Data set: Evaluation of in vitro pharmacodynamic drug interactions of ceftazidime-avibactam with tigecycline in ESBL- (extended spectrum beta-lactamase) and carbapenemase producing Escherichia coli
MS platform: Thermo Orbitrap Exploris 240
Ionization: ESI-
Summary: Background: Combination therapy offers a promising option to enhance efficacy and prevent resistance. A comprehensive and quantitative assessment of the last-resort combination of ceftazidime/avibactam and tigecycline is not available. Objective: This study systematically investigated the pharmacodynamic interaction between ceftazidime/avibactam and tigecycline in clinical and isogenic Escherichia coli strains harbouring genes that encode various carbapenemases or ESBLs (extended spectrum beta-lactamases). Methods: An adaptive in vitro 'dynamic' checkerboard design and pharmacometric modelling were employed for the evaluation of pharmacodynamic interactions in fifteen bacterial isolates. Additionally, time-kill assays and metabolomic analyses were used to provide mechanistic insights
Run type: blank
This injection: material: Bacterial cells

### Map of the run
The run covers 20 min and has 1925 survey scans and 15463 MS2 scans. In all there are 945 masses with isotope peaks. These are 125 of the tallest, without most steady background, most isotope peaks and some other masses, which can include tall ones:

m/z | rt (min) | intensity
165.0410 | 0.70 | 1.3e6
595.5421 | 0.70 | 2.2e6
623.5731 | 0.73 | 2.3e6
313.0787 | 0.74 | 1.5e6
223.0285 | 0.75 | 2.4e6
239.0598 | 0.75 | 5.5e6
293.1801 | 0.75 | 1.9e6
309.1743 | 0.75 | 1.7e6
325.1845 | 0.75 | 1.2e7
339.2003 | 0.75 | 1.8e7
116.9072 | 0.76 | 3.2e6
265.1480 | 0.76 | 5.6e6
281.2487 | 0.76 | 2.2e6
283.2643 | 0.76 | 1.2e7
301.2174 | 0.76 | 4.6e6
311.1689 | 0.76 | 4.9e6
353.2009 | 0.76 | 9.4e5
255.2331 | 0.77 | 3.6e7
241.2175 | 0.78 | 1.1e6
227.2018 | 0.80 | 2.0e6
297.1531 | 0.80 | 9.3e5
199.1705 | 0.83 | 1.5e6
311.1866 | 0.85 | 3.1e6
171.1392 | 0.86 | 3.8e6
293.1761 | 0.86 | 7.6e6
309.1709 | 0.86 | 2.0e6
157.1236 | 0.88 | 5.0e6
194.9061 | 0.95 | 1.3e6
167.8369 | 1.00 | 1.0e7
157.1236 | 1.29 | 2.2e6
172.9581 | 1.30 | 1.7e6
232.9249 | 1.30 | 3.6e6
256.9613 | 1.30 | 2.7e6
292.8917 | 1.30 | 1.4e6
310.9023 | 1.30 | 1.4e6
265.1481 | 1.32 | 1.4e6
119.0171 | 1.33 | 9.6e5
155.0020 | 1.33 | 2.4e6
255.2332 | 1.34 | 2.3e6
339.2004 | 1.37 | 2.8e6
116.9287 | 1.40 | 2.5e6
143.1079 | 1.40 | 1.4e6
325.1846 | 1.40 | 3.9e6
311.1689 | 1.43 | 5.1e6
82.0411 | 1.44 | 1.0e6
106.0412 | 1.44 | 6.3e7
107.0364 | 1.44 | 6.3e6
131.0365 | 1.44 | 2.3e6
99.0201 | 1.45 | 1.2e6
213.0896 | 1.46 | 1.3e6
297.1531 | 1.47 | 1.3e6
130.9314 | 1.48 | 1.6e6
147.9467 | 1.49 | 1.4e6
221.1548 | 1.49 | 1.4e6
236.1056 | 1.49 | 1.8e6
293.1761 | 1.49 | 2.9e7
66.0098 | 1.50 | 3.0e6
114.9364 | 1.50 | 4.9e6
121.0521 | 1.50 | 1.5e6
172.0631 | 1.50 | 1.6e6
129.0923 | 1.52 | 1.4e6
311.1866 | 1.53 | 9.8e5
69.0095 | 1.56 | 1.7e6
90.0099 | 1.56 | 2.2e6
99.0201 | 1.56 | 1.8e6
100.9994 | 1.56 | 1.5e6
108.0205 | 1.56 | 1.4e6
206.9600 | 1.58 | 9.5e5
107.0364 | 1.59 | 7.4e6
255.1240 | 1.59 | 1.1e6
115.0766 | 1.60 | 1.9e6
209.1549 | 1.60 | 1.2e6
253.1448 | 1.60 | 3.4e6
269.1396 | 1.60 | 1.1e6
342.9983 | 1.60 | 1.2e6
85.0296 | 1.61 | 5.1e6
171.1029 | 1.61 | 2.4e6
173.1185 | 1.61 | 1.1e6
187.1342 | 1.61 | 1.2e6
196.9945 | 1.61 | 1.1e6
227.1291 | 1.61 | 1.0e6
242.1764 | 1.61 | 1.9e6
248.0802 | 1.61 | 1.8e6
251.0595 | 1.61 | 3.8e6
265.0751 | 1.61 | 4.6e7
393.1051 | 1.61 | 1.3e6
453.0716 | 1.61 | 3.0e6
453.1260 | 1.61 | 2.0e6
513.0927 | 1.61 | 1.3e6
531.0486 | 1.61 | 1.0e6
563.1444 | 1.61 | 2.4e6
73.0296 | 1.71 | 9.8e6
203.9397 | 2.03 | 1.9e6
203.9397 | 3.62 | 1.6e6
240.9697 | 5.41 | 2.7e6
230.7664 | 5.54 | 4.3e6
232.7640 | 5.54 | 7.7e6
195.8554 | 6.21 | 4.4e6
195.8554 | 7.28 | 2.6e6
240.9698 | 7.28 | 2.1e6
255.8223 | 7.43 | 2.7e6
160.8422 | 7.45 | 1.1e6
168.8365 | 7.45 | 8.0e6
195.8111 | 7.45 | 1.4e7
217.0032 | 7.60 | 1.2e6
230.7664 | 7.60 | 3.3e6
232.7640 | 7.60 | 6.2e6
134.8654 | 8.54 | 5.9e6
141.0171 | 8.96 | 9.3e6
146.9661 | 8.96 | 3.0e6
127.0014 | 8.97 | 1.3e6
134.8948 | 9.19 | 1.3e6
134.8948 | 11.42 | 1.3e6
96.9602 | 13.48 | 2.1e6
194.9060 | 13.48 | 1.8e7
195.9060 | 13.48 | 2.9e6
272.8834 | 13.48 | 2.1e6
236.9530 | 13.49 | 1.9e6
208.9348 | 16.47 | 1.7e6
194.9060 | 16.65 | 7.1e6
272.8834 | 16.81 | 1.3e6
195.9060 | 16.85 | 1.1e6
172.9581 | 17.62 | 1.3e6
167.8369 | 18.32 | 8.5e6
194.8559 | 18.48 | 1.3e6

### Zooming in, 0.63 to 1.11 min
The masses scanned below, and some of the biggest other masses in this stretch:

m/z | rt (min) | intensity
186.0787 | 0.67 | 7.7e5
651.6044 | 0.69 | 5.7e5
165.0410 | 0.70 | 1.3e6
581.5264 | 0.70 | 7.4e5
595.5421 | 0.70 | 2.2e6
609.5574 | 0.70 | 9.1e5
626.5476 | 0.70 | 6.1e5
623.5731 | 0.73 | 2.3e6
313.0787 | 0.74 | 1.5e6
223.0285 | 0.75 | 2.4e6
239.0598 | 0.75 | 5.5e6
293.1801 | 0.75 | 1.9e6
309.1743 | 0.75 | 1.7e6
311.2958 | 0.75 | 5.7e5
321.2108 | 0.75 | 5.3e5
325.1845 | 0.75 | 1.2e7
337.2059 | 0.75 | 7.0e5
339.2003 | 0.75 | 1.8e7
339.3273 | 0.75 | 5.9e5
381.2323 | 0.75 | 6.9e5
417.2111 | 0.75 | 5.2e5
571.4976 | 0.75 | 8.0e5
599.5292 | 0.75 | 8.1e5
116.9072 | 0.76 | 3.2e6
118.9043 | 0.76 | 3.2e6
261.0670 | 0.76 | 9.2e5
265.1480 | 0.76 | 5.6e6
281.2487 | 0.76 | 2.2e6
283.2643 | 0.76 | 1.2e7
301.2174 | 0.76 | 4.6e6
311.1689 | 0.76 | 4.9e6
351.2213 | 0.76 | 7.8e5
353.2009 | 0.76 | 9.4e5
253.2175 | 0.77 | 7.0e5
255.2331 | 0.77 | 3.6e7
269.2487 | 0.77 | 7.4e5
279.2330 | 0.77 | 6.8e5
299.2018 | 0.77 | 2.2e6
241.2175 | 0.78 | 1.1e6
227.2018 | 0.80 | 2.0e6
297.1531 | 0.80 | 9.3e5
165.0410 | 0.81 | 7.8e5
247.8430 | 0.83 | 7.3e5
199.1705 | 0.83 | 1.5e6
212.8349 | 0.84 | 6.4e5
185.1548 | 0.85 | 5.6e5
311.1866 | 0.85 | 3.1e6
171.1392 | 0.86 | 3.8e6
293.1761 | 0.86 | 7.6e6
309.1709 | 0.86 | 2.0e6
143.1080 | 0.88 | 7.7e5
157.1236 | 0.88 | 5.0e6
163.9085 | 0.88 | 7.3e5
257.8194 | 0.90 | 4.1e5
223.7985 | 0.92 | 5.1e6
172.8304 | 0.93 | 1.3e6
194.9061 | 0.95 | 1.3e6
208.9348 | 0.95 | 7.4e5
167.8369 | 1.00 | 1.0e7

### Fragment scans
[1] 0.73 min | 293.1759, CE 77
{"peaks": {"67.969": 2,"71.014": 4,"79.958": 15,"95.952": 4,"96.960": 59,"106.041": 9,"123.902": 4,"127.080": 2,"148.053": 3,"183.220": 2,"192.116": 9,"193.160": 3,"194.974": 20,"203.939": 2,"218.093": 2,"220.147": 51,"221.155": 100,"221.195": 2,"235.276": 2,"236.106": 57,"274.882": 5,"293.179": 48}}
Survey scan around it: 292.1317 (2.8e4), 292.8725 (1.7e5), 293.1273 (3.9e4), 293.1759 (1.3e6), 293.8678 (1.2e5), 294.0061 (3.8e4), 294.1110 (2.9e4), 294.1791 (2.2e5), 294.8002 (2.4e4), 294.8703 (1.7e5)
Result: Tentatively CC(C)(C)C1=CC(O)(CCC(=O)O)C=C(C(C)(C)C)C1=O (C17H26O4, [M-H]-). This scan alone may not settle the call.
Assigned peaks:
71.014 = C3H3O2-
220.147 = C14H20O2-•
221.155 = C14H21O2- loss of C3H4O2
236.106 = C13H16O4-•
Ranked candidates for C17H26O4 [M-H]-:
CC(C)(C)C1=CC(O)(CCC(=O)O)C=C(C(C)(C)C)C1=O (64%)
2-(3,5-ditert-butyl-4-hydroxyphenoxy)propanoic acid, CC(Oc1cc(C(C)(C)C)c(O)c(C(C)(C)C)c1)C(=O)O (9%)
not listed (27%)

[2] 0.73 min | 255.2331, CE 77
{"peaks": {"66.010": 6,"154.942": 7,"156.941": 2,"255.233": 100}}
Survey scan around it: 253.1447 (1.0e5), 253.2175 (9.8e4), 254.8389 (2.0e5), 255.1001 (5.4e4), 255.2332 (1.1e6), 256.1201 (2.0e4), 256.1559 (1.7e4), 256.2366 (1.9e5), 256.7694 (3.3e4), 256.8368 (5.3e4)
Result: Ion formula probably C16H31O2-. May be an in-source fragment.

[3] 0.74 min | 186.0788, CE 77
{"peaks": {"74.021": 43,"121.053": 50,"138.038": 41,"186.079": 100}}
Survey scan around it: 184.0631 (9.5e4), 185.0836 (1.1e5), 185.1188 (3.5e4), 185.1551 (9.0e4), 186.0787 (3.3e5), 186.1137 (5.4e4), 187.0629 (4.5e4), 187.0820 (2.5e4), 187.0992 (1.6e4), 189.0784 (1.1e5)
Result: The ion is C9H8N5-. This scan alone may not settle the call.

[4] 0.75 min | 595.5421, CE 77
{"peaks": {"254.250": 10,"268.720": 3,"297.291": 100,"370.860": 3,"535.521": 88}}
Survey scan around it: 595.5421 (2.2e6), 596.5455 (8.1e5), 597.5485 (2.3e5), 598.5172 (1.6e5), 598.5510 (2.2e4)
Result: Tentatively N-[2-(hexadecanoylamino)ethyl]hexadecanamide, CCCCCCCCCCCCCCCC(=O)NCCNC(=O)CCCCCCCCCCCCCCC or a related isomer (C34H68N2O2, [M+CH3COO]-). Class: Fatty Acyls.
Assigned peaks:
254.250 = C16H32NO-
297.291 = C18H37N2O-
535.521 = C34H67N2O2- loss of C2H4O2

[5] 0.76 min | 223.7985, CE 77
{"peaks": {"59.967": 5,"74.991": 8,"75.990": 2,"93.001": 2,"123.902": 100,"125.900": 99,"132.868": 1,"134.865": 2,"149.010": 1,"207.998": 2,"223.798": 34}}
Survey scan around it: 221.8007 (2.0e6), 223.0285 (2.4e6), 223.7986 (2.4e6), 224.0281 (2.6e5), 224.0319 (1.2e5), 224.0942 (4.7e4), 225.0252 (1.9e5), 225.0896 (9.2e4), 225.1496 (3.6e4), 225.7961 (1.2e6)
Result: Reads as inorganic or metal-containing ion. This scan alone may not settle the call.

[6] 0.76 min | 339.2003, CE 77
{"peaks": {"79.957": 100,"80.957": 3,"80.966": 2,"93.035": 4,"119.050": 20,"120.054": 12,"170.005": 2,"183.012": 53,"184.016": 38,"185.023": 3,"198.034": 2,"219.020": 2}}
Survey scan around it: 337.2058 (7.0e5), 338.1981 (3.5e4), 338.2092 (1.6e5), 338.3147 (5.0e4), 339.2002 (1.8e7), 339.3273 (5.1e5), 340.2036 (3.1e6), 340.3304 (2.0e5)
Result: Likely calcium adduct ion: CaC13H35N2O3S-.

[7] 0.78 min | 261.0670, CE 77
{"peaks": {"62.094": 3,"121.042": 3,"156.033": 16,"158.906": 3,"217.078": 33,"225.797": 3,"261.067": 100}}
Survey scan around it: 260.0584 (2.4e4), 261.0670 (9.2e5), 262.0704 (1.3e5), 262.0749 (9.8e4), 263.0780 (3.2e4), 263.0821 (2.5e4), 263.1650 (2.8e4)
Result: Ion formula probably C16H9N2O2-.
Assigned peaks:
217.078 = C15H9N2- loss of CO2
261.067 = precursor
Ranked candidates for C16H10N2O2 [M-H]-:
5H-indolo[3,2-b]quinoline-11-carboxylic acid, O=C(O)c1c2nc3ccccc3c-2[nH]c2ccccc12 (20%)
11H-indolo[3,2-c]quinoline-1-carboxylic acid, O=C(O)c1cccc2ncc3c4ccccc4[nH]c3c12 (3%)
not listed (77%)

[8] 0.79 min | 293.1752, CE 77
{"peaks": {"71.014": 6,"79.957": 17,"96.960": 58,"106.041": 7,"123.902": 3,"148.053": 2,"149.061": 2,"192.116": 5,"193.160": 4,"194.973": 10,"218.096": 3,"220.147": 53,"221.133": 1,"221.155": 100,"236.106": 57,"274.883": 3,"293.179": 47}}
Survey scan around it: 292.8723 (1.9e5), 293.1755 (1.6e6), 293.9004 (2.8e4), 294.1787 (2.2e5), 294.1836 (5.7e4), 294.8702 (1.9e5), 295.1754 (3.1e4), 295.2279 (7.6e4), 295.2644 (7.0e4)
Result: Not annotated.

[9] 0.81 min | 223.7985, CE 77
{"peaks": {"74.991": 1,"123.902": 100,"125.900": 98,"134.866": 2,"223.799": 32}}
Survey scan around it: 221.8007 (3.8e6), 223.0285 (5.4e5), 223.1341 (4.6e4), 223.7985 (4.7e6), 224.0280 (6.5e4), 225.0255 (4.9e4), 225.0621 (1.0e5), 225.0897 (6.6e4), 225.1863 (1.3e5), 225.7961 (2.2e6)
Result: Reads as inorganic or metal-containing ion. This scan alone may not settle the call.

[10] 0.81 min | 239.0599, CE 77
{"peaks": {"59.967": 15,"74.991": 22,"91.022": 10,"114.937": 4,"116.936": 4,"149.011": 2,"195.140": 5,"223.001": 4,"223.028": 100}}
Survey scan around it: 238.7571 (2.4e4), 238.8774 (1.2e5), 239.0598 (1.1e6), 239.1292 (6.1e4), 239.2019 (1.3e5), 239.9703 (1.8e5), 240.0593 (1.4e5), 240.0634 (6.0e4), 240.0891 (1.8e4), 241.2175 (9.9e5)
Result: Candidate ion formulas, none certain: C8H15O6S-, score 0.36.

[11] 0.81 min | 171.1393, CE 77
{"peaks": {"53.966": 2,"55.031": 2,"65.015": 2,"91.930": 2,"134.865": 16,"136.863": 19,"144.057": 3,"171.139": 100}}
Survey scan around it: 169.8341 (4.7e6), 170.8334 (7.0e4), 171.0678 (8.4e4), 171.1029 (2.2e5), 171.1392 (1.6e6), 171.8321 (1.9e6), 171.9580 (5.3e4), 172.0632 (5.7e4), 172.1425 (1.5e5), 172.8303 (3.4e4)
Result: The ion is C10H19O2-. This scan alone may not settle the call.

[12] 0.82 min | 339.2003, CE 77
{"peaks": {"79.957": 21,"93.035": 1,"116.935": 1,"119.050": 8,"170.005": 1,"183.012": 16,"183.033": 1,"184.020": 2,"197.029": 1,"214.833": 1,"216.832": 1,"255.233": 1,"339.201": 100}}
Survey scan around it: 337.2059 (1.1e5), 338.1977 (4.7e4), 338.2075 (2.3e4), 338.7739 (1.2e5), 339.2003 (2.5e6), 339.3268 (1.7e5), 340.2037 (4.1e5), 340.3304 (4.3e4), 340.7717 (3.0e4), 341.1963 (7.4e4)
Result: Likely calcium adduct ion: CaC13H35N2O3S-.

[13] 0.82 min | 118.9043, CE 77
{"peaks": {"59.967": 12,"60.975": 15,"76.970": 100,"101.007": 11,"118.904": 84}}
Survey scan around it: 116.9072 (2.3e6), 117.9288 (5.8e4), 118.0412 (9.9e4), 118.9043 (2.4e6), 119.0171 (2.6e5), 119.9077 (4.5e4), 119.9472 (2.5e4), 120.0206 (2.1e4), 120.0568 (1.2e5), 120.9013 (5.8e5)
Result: Reads as inorganic or metal-containing ion.

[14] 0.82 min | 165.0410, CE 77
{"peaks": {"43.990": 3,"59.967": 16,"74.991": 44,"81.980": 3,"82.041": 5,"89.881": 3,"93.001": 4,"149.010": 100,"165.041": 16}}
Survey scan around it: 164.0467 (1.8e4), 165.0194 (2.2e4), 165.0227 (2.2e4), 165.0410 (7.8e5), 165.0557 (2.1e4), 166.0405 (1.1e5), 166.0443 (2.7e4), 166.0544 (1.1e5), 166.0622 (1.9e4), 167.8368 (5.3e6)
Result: Candidate ion formulas, none certain: C6H13OS2-, score 0.88. Top candidate: [M-H]- of C6H14OS2. Under C6H13OS2-: peaks explained: 149.010 C5H9OS2-, 74.991 C2H3OS-.

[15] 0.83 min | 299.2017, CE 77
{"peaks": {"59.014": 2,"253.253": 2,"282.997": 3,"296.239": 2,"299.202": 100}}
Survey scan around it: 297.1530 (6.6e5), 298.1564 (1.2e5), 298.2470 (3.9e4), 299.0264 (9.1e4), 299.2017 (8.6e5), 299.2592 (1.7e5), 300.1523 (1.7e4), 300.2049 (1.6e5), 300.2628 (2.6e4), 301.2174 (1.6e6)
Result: Ion formula probably C20H27O2-.

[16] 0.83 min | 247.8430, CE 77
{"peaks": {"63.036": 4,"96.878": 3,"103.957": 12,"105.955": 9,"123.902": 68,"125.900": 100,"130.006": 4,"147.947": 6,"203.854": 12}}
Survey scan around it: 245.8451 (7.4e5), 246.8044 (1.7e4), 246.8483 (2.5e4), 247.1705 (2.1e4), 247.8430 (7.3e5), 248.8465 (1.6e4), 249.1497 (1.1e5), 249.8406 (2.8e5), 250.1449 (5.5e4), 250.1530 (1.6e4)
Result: Reads as inorganic or metal-containing ion.

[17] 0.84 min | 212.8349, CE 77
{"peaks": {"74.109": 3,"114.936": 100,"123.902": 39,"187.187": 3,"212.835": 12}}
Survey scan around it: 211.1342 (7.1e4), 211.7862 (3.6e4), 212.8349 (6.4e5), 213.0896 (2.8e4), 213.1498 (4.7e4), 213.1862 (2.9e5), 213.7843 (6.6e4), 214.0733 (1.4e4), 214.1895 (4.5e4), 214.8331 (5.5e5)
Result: Reads as inorganic or metal-containing ion.

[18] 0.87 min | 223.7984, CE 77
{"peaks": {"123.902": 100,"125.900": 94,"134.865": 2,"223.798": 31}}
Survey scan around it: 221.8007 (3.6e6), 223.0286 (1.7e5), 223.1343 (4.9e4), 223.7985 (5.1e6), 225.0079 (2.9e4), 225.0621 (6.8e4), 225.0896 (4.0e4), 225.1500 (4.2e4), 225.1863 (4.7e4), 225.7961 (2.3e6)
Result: Reads as inorganic or metal-containing ion. This scan alone may not settle the call.

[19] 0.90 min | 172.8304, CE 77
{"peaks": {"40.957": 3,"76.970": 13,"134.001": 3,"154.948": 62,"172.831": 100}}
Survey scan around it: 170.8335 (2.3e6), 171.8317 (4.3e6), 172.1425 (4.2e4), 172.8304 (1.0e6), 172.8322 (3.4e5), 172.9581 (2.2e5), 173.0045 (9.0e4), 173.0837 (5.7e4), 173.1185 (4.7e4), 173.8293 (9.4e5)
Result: Reads as inorganic or metal-containing ion.

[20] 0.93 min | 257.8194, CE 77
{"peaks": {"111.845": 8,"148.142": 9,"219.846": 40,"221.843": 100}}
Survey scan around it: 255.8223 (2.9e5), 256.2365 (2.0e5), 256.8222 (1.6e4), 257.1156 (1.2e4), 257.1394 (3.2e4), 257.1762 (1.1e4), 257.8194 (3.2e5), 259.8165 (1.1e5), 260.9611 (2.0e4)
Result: Reads as inorganic or metal-containing ion.

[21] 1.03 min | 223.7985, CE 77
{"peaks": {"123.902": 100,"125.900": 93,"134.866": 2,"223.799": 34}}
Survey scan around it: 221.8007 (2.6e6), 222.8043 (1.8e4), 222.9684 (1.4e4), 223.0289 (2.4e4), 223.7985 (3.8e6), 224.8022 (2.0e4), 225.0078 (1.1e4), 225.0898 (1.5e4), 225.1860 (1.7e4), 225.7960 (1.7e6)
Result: Reads as inorganic or metal-containing ion. This scan alone may not settle the call.

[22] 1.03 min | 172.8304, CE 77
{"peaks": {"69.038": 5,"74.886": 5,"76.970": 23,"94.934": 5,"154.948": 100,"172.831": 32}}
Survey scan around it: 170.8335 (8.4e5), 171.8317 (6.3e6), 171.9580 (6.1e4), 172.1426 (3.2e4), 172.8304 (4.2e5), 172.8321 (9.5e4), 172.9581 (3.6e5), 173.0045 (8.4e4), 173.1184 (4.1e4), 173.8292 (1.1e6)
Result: Reads as inorganic or metal-containing ion. The spectrum may be mixed.

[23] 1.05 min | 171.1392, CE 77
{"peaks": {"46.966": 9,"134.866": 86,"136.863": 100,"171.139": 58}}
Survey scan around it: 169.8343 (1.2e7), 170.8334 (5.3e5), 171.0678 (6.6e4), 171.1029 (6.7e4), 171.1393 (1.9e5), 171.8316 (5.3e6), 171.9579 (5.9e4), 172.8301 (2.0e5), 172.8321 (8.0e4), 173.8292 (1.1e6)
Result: Ion formula probably C10H19O2-. Much of the strong signal is not assigned to this ion. The spectrum may be mixed.

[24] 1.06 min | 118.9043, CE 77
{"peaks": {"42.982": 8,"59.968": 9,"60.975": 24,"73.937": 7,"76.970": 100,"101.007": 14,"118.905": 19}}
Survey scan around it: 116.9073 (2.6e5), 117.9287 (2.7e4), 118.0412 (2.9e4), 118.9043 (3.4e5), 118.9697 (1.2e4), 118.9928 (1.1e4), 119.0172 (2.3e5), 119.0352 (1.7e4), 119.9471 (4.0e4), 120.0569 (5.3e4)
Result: Reads as inorganic or metal-containing ion.

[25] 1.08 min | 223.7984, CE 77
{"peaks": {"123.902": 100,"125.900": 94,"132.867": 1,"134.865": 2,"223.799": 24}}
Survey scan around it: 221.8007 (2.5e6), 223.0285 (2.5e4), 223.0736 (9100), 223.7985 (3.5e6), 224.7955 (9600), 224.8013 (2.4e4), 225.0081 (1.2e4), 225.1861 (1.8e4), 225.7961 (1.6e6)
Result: Reads as inorganic or metal-containing ion. This scan alone may not settle the call.

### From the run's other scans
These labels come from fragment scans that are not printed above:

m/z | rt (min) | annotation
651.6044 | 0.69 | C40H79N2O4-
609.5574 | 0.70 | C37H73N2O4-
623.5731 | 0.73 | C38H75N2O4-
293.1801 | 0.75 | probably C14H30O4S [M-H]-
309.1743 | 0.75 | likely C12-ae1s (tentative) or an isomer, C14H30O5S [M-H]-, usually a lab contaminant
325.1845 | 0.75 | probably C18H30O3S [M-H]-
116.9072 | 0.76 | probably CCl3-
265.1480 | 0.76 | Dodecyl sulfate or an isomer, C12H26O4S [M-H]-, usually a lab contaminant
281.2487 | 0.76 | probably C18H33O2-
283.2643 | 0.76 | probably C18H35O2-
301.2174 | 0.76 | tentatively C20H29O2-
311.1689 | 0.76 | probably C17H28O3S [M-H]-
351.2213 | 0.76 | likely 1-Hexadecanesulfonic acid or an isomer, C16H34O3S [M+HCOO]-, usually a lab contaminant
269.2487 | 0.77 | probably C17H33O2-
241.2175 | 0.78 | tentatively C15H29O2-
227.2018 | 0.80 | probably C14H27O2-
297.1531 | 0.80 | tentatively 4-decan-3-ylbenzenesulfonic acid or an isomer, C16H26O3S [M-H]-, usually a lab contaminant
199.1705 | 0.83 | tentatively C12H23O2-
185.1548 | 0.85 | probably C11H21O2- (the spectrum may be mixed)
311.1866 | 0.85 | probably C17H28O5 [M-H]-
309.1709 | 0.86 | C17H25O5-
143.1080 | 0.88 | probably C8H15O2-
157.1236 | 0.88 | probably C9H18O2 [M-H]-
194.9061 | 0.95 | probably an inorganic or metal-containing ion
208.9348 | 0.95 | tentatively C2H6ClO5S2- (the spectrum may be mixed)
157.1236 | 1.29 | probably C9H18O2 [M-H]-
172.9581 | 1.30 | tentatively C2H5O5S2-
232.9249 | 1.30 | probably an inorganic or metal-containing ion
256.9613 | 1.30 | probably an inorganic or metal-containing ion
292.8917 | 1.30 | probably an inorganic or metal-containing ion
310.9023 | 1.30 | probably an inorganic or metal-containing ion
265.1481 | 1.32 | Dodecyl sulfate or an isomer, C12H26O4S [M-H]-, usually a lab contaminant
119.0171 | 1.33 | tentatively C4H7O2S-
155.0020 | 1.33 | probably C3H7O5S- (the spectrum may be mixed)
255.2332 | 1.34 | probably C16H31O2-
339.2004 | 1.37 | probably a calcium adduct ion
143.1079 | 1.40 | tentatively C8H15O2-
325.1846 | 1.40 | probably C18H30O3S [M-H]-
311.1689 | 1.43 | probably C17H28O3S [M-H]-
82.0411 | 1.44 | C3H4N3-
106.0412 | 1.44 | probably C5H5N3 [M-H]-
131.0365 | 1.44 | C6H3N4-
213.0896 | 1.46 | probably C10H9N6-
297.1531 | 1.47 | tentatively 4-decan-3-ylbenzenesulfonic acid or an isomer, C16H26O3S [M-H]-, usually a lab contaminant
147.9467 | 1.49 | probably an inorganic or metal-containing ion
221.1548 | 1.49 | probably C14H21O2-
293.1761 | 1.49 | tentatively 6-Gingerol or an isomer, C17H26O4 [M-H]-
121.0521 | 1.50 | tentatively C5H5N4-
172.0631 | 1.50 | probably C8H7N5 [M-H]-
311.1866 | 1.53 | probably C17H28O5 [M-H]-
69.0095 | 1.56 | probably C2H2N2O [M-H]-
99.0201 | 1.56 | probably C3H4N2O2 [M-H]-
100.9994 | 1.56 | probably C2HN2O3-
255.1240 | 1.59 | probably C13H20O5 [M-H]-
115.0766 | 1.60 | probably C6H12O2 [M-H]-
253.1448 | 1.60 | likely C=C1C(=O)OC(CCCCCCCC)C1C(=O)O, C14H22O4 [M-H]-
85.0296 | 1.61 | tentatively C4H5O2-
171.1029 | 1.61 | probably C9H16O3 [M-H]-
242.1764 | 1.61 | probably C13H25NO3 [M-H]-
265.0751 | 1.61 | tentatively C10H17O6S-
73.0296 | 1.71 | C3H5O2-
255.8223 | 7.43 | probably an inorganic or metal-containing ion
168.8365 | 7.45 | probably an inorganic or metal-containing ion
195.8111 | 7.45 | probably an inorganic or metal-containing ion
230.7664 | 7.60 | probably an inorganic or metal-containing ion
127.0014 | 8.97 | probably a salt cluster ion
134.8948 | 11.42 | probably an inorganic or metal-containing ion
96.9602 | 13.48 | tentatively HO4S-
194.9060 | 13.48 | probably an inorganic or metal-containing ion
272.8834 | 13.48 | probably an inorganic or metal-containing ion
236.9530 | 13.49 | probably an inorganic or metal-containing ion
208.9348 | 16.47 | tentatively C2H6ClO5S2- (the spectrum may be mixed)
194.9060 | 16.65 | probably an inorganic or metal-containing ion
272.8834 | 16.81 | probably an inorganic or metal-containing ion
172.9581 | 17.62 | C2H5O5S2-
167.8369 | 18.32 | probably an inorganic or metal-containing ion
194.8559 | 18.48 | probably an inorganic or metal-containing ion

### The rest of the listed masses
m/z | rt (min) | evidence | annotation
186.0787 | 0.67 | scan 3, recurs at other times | probably C9H8N5- (perhaps background, or a peak's tail)
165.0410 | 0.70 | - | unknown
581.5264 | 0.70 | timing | probably [M+HCOO]- of the molecule that gives 595.5421 (tentatively N-[2-(hexadecanoylamino)ethyl]hexadecanamide or an isomer), usually a lab contaminant
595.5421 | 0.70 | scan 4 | tentatively N-[2-(hexadecanoylamino)ethyl]hexadecanamide or an isomer, C34H68N2O2 [M+CH3COO]-, usually a lab contaminant
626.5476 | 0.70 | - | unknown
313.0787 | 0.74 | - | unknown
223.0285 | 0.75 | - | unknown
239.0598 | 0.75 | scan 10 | unknown
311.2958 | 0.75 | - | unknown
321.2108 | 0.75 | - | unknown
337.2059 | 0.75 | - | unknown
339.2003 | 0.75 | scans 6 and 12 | probably a calcium adduct ion
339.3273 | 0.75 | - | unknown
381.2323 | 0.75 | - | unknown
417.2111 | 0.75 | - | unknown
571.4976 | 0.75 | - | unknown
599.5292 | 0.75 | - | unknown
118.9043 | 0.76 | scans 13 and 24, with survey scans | probably an isotope peak of 116.9072
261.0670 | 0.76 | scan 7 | tentatively C16H9N2O2-
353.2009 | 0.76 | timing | probably [M+CH3COO]- of the molecule that gives 293.1801 (C14H30O4S)
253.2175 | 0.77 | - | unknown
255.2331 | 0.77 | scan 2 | tentatively C16H31O2-
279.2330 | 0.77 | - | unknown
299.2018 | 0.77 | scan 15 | tentatively C20H27O2-
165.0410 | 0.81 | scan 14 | unknown
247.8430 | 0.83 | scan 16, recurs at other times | probably an inorganic or metal-containing ion (perhaps background, or a peak's tail)
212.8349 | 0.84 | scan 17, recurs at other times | probably an inorganic or metal-containing ion (perhaps background, or a peak's tail)
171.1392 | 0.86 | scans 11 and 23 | probably C10H19O2-
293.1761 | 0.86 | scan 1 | tentatively CC(C)(C)C1=CC(O)(CCC(=O)O)C=C(C(C)(C)C)C1=O, C17H26O4 [M-H]-, usually a lab contaminant
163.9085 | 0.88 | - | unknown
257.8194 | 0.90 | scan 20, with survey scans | probably an isotope peak of 255.8223
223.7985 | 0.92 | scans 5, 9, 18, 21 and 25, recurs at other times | probably an inorganic or metal-containing ion (perhaps background, or a peak's tail)
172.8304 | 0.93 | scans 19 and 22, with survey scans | probably an isotope peak of 170.8335
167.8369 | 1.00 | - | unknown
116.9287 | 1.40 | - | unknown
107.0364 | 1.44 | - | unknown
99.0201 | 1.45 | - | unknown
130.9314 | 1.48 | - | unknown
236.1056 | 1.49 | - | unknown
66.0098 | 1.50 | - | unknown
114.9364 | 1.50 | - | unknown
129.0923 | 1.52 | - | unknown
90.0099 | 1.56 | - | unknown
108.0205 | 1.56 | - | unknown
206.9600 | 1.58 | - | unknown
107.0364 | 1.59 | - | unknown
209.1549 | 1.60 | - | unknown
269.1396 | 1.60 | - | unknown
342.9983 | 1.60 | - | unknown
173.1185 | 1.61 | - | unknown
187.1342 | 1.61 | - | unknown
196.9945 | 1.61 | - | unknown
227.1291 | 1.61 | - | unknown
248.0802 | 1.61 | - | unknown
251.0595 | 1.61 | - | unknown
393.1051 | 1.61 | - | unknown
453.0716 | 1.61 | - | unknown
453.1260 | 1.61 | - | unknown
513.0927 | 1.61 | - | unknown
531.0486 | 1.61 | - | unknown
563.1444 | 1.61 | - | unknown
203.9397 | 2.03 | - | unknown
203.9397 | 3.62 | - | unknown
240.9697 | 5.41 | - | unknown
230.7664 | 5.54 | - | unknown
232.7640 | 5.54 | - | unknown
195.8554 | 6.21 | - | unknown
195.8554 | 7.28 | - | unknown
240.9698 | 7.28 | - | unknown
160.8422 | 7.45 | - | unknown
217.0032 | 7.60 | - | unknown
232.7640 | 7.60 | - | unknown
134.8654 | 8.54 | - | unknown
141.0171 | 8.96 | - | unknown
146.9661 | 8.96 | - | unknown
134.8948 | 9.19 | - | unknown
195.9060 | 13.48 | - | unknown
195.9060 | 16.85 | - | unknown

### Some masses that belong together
- At 0.70 min, 2 masses probably come from one molecule, tentatively N-[2-(hexadecanoylamino)ethyl]hexadecanamide or an isomer (C34H68N2O2), usually a lab contaminant: 595.5421 [M+CH3COO]- and 581.5264 [M+HCOO]-.
- At 0.75 min, 2 masses probably come from one molecule, C14H30O4S: 293.1801 [M-H]- and 353.2009 [M+CH3COO]-.